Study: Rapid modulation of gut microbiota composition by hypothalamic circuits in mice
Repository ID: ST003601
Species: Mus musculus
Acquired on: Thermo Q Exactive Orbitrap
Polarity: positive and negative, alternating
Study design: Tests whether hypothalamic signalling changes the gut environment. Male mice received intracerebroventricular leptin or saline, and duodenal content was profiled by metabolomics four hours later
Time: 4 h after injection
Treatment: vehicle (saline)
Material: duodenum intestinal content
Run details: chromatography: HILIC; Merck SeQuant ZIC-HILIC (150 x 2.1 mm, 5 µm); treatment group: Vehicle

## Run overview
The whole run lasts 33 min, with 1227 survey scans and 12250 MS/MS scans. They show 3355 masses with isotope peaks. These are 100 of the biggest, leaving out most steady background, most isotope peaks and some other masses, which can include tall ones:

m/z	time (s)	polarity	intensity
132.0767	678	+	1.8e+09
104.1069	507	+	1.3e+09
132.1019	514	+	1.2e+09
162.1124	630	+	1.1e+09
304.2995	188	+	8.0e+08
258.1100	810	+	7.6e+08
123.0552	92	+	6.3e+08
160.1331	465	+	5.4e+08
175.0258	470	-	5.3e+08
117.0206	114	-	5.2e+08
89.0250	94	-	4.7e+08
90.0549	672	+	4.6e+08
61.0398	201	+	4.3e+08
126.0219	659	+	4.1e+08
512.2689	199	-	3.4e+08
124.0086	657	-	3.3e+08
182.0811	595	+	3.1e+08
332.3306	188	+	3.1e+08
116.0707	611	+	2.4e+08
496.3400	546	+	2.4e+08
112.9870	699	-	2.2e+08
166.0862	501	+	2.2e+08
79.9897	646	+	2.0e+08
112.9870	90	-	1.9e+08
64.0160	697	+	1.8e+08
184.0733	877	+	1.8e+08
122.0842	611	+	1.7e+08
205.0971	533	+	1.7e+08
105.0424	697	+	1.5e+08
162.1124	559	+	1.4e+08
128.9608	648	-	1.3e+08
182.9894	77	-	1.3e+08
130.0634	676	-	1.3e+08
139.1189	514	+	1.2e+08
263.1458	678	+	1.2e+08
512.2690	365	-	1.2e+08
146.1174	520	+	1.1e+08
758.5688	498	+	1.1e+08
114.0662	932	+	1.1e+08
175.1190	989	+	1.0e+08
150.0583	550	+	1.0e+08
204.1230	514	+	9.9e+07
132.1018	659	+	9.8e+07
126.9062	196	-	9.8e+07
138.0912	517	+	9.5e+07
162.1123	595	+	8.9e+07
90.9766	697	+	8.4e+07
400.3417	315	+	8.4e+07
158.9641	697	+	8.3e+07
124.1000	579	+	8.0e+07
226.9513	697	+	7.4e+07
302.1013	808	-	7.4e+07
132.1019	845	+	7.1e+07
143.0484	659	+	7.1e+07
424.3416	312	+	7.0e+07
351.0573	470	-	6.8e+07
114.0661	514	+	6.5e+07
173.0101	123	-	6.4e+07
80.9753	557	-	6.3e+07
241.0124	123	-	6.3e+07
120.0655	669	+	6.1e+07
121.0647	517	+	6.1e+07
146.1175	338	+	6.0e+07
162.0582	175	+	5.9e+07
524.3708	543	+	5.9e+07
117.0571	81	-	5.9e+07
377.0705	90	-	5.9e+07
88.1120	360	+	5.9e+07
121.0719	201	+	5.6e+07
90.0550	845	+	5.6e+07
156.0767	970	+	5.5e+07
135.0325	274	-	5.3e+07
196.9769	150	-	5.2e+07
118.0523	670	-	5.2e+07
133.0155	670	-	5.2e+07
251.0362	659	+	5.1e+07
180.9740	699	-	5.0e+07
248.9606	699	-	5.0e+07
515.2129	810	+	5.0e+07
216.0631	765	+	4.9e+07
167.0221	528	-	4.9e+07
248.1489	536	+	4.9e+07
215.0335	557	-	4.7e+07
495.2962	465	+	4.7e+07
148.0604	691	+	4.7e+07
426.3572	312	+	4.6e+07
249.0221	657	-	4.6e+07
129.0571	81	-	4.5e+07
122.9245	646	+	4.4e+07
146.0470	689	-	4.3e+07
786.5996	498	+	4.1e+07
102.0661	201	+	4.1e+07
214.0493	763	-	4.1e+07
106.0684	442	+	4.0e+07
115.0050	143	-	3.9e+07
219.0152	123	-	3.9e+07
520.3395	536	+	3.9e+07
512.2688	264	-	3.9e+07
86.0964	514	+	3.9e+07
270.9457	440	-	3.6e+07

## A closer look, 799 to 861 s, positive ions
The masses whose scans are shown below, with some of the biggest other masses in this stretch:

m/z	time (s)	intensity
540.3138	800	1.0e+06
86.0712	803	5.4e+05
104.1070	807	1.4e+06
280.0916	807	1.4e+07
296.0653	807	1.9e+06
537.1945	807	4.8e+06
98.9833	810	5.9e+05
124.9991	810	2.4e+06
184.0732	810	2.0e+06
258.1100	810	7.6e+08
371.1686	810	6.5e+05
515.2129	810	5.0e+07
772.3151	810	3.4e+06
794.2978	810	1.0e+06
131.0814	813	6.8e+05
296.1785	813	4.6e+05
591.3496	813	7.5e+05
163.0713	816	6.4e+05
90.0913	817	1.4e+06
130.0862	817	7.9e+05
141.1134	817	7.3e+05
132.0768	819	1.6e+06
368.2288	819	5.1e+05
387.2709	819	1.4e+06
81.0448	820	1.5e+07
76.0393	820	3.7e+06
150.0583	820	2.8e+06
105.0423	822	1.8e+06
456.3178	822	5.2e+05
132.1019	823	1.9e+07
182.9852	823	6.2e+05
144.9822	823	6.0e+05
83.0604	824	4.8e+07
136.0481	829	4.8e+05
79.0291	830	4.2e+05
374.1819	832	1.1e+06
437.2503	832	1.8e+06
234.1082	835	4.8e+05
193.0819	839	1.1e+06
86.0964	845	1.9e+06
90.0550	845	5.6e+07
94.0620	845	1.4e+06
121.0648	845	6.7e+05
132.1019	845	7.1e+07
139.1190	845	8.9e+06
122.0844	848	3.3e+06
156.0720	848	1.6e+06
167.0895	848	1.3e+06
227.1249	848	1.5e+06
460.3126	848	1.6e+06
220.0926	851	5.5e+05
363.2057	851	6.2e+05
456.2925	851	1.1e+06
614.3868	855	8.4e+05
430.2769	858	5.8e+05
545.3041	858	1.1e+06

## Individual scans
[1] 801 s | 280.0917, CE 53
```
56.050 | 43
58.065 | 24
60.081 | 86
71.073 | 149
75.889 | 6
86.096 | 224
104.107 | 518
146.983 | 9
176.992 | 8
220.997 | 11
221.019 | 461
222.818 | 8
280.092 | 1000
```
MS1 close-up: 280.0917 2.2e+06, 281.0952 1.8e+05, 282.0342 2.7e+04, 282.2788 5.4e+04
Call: [M+Na]+ of Glycero-3-phosphocholine (C8H20NO6P); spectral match. C[N+](C)(C)CCOP(=O)([O-])OCC(O)CO. Class: Lipids and lipid-like molecules / Glycerophospholipids.
Peaks: 58.065 = C3H8N+ dimethyliminium; 60.081 = C3H10N+ protonated trimethylamine; 86.096 = C5H12N+; 104.107 = C5H14NO+ choline; 146.983 = C2H5NaO4P+; 176.992 = C3H7NaO5P+; 221.019 = C5H11NaO6P+ (*CCOP(=O)([O-])OCC(O)CO); 280.092 = precursor

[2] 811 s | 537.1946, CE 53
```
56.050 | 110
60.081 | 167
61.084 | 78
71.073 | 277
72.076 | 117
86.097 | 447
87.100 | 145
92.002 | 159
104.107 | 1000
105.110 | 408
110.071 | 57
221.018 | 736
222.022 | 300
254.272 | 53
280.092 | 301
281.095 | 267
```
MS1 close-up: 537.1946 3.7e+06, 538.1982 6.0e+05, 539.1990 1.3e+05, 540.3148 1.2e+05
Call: Comes out with scan 1, and together they fit one molecule, C8H20NO6P, as [M+Na]+ there and [2M+Na]+ here. So this ion is probably C16H40N2NaO12P2+.
Peaks: 56.050 = C3H6N+; 60.081 = C3H10N+; 86.097 = C5H12N+; 104.107 = C5H14NO+; 280.092 = C8H20NNaO6P+

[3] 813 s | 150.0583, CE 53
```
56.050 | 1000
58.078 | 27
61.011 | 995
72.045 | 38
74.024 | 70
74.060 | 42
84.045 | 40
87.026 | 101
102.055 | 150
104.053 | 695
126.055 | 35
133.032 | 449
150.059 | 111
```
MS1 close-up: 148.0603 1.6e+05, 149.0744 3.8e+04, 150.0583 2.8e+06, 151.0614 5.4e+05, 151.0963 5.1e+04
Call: [M+H]+ of Methionine (C5H11NO2S); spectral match. CSCCC(N)C(=O)O. Compound class: Carboxylic acids and derivatives.
Peaks: 56.050 = C3H6N+ (loss of C2H6O2S); 61.011 = C2H5S+ (loss of C3H7NO2); 74.024 = C2H4NO2+ (loss of C3H8S); 74.060 = C3H8NO+ (loss of C2H4OS); 84.045 = C4H6NO+; 87.026 = C4H7S+ (loss of CH5NO2); 102.055 = C4H8NO2+ (loss of CH4S); 104.053 = C4H10NS+ (loss of CH2O2); 133.032 = C5H9O2S+ (loss of NH3); 150.059 = precursor

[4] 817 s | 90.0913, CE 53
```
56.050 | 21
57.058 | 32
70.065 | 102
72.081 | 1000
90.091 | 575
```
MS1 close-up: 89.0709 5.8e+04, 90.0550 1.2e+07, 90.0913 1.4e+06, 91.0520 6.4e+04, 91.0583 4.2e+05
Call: [M+H]+ of C4H11NO, probably Dimethylethanolamine, CN(C)CCO. (p = 0.77) Likely class: Organonitrogen compounds. The spectrum may be mixed.
Possible structures for C4H11NO [M+H]+ (probability): Dimethylethanolamine, CN(C)CCO 0.77; none of these 0.23
Peaks: 72.081 = C4H10N+ (loss of H2O); 90.091 = precursor

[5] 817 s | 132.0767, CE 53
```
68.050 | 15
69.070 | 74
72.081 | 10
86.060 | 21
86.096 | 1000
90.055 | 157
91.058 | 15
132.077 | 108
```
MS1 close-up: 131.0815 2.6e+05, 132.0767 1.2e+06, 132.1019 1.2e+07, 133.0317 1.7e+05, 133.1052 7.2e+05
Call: Ion formula C4H10N3O2+; adduct and structure open. Much of the strong signal is not assigned to this ion. The spectrum may be mixed.

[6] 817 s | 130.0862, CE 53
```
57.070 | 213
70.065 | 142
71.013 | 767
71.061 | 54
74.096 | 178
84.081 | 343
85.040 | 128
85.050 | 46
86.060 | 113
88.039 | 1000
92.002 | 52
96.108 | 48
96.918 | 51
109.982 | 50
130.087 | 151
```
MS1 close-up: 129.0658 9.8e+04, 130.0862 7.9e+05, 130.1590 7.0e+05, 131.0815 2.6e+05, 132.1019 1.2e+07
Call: Likely formula C6H11NO2 ([M+H]+, ion C6H12NO2+). (p = 0.93).
Possible structures for C6H11NO2 [M+H]+ (probability): CC(C)NC(=O)C=CO (in silico) 0.09; 3-propoxyprop-2-enamide, CCCOC=CC(N)=O 0.03; 3-hydroxy-N-propylprop-2-enamide, CCCNC(=O)C=CO 0.03; none of these 0.85
Peaks: 57.070 = C4H9+ (loss of C2H3NO2); 70.065 = C4H8N+ (loss of C2H4O2); 71.013 = C3H3O2+ (loss of C3H9N); 74.096 = C4H12N+ (loss of C2O2); 84.081 = C5H10N+ (loss of CH2O2); 86.060 = C4H8NO+ (loss of C2H4O); 88.039 = C3H6NO2+ (loss of C3H6); 130.087 = precursor

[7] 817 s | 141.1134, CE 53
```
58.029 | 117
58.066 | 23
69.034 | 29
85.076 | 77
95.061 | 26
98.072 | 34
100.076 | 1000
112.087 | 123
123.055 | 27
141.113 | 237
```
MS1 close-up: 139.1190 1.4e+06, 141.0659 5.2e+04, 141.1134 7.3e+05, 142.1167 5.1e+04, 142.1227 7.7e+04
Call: Ion formula C6H13N4+; adduct and structure open.

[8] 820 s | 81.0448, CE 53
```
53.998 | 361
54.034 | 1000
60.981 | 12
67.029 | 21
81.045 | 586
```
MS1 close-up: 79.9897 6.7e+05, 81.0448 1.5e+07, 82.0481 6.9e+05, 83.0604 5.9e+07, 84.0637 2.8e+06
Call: Likely formula C4H4N2 ([M+H]+, ion C4H5N2+). (p = 0.90).
Peaks: 54.034 = C3H4N+ (loss of HCN); 81.045 = precursor

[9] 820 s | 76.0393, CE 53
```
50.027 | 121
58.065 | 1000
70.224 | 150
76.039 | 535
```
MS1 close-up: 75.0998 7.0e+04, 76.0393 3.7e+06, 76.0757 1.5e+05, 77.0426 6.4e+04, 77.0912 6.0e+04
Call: Ion formula C2H6NO2+; adduct and structure open. A better scan would help confirm this. Much of the strong signal is not assigned to this ion.

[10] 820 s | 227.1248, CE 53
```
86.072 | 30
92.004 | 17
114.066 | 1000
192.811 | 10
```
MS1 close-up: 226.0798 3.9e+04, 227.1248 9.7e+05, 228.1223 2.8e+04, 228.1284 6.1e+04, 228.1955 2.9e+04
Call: Ion formula C8H15N6O2+; adduct and structure open. (p = 0.98).
Peaks: 114.066 = C4H8N3O+

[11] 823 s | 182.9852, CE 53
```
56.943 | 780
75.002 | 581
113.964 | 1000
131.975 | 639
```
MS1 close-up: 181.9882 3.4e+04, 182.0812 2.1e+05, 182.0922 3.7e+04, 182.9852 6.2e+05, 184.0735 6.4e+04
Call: Likely inorganic or metal-containing ion. (p = 0.65)

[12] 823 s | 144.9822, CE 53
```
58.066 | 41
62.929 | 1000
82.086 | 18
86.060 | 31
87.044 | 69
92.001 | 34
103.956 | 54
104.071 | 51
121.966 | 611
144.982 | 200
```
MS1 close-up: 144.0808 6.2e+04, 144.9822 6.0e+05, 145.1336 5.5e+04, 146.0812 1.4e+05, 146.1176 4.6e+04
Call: Likely inorganic or metal-containing ion. (p = 0.80)

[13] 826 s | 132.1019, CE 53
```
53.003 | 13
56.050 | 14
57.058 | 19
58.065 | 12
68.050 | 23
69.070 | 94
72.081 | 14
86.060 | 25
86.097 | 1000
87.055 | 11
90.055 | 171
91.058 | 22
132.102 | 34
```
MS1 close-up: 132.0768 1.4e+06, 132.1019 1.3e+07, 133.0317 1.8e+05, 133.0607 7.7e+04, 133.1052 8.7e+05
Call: [M+H]+ of C6H13NO2; a weak lead is Leucine, CC(C)CC(N)C(=O)O or something close to it. (p = 0.55). Likely class: Carboxylic acids and derivatives.
Peaks: 69.070 = C5H9+ (loss of CH5NO2); 86.097 = C5H12N+ (loss of CH2O2); 90.055 = C3H8NO2+ (loss of C3H6); 132.102 = precursor

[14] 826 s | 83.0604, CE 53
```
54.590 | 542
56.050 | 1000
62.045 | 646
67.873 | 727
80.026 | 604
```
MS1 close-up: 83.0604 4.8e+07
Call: Likely formula C4H6N2 ([M+H]+, ion C4H7N2+). Much of the strong signal is not assigned to this ion.

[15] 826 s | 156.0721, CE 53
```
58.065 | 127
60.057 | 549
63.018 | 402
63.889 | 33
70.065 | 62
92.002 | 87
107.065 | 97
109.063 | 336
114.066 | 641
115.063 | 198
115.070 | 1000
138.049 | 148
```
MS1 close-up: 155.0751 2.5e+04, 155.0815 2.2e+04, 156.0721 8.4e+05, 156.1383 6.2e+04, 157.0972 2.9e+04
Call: Unknown.

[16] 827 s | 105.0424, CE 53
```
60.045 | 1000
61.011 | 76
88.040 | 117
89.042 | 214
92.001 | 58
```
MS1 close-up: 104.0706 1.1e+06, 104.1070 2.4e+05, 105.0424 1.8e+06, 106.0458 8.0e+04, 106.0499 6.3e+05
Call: Best ion formula, uncertain: C4H6N2Na+. A better scan would help confirm this. Much of the strong signal is not assigned to this ion.

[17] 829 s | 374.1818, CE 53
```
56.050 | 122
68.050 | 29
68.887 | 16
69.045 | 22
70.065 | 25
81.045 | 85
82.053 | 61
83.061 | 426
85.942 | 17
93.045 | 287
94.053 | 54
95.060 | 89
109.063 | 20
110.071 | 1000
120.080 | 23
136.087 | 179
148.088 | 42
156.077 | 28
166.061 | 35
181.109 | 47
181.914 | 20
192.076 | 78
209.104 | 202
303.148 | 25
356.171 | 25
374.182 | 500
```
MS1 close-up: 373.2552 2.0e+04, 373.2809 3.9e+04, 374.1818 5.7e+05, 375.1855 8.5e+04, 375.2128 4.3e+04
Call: [M+H]+ of C18H23N5O4; a weak lead is CC(N)C(=O)NC(Cc1cnc[nH]1)C(=O)NC(Cc1ccccc1)C(=O)O or something close to it. (p = 0.54).
Peaks: 56.050 = C3H6N+; 81.045 = C4H5N2+; 83.061 = C4H7N2+; 93.045 = C5H5N2+; 95.060 = C5H7N2+; 110.071 = C5H8N3+; 136.087 = C7H10N3+; 148.088 = C8H10N3+; 181.109 = C8H13N4O+; 192.076 = C9H10N3O2+; 209.104 = C9H13N4O2+; 374.182 = precursor

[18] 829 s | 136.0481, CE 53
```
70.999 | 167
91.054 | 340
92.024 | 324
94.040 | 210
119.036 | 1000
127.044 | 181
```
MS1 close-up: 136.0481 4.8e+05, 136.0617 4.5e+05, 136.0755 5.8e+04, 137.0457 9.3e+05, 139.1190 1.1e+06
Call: By mass alone: 94.040 C4H4N3+, 92.024 C4H2N3+. The spectrum may be mixed.

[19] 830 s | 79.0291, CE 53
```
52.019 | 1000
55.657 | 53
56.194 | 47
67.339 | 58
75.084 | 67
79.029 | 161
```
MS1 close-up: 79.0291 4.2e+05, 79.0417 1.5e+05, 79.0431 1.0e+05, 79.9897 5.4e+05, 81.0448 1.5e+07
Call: Ion formula C4H3N2+; adduct and structure open. (p = 0.96).
Peaks: 52.019 = C3H2N+ (loss of HCN); 79.029 = precursor

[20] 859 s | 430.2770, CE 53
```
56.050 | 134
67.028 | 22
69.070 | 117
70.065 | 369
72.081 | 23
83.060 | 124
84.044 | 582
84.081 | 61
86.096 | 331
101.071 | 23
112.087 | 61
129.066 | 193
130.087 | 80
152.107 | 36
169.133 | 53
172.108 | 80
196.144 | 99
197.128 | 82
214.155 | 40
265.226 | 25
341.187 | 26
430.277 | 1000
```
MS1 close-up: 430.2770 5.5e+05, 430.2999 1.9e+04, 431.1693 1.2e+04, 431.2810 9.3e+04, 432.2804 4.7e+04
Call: By mass alone: 172.108 C7H14N3O2+, 152.107 C9H14NO+, 130.087 C6H12NO2+, 129.066 C5H9N2O2+, 112.087 C5H10N3+, 86.096 C5H12N+, 84.081 C5H10N+, 84.044 C4H6NO+, 83.060 C4H7N2+, 70.065 C4H8N+, 69.070 C5H9+, 56.050 C3H6N+. Often a marker: 86.096 (leucine or isoleucine immonium), 84.044 (glutamate or glutamine fragment), 70.065 (proline immonium); isomers are possible.

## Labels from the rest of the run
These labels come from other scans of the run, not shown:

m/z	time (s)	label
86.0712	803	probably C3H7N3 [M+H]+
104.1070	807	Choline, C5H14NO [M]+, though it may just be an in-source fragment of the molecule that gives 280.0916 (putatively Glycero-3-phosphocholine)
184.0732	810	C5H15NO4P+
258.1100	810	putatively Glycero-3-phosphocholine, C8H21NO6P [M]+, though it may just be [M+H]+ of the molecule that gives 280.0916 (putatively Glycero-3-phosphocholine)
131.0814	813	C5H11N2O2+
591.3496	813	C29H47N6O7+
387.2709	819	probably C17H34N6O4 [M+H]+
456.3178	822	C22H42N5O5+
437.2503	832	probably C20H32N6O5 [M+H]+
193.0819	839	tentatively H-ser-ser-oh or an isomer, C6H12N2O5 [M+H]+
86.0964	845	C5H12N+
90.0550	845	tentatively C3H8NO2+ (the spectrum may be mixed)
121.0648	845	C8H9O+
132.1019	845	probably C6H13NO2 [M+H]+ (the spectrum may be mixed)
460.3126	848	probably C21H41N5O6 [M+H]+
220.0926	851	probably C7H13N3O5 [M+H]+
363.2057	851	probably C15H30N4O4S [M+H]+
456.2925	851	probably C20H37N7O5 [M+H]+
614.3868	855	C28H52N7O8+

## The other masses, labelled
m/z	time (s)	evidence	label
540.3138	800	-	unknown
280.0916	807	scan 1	putatively Glycero-3-phosphocholine, C8H20NO6P [M+Na]+
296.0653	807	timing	probably [M+K]+ of the molecule that gives 280.0916 (putatively Glycero-3-phosphocholine)
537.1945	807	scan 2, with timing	probably [2M+Na]+ of the molecule that gives 280.0916 (putatively Glycero-3-phosphocholine)
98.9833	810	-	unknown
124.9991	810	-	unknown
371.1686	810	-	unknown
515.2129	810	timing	probably [2M+H]+ of the molecule that gives 280.0916 (putatively Glycero-3-phosphocholine)
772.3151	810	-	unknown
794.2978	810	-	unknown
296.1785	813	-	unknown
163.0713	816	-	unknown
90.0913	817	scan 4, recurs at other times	likely Dimethylethanolamine, C4H11NO [M+H]+ (the spectrum may be mixed) (perhaps background, or a peak's tail)
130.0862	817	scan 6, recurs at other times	probably C6H11NO2 [M+H]+ (perhaps background, or a peak's tail)
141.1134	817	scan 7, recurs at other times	probably C6H13N4+ (perhaps background, or a peak's tail)
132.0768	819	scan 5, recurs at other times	probably C4H10N3O2+ (the spectrum may be mixed) (perhaps background, or a peak's tail)
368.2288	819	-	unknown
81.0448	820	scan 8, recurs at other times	probably C4H4N2 [M+H]+ (perhaps background, or a peak's tail)
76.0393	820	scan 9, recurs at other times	probably C2H6NO2+ (the spectrum may be mixed) (perhaps background, or a peak's tail)
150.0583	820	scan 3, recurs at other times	putatively Methionine, C5H11NO2S [M+H]+ (perhaps background, or a peak's tail)
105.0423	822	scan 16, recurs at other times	tentatively C4H6N2Na+ (the spectrum may be mixed) (perhaps background, or a peak's tail)
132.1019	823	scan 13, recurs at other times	tentatively Leucine or an isomer, C6H13NO2 [M+H]+ (perhaps background, or a peak's tail)
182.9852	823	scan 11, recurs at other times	probably an inorganic or metal-containing ion (perhaps background, or a peak's tail)
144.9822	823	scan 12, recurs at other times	probably an inorganic or metal-containing ion (perhaps background, or a peak's tail)
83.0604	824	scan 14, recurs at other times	probably C4H6N2 [M+H]+ (the spectrum may be mixed) (perhaps background, or a peak's tail)
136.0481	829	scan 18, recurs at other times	unknown (perhaps background, or a peak's tail)
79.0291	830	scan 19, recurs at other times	C4H3N2+ (perhaps background, or a peak's tail)
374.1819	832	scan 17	tentatively CC(N)C(=O)NC(Cc1cnc[nH]1)C(=O)NC(Cc1ccccc1)C(=O)O or an isomer, C18H23N5O4 [M+H]+
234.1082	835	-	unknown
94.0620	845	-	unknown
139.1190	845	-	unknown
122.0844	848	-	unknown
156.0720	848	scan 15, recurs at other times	unknown (perhaps background, or a peak's tail)
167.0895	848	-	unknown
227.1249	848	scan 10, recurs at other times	C8H15N6O2+ (perhaps background, or a peak's tail)
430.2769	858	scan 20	unknown
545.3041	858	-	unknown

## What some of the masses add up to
- At 807 s, 4 masses probably come from one molecule, putatively Glycero-3-phosphocholine (C8H20NO6P): 280.0916 [M+Na]+, 296.0653 [M+K]+, 515.2129 [2M+H]+ and 537.1945 [2M+Na]+.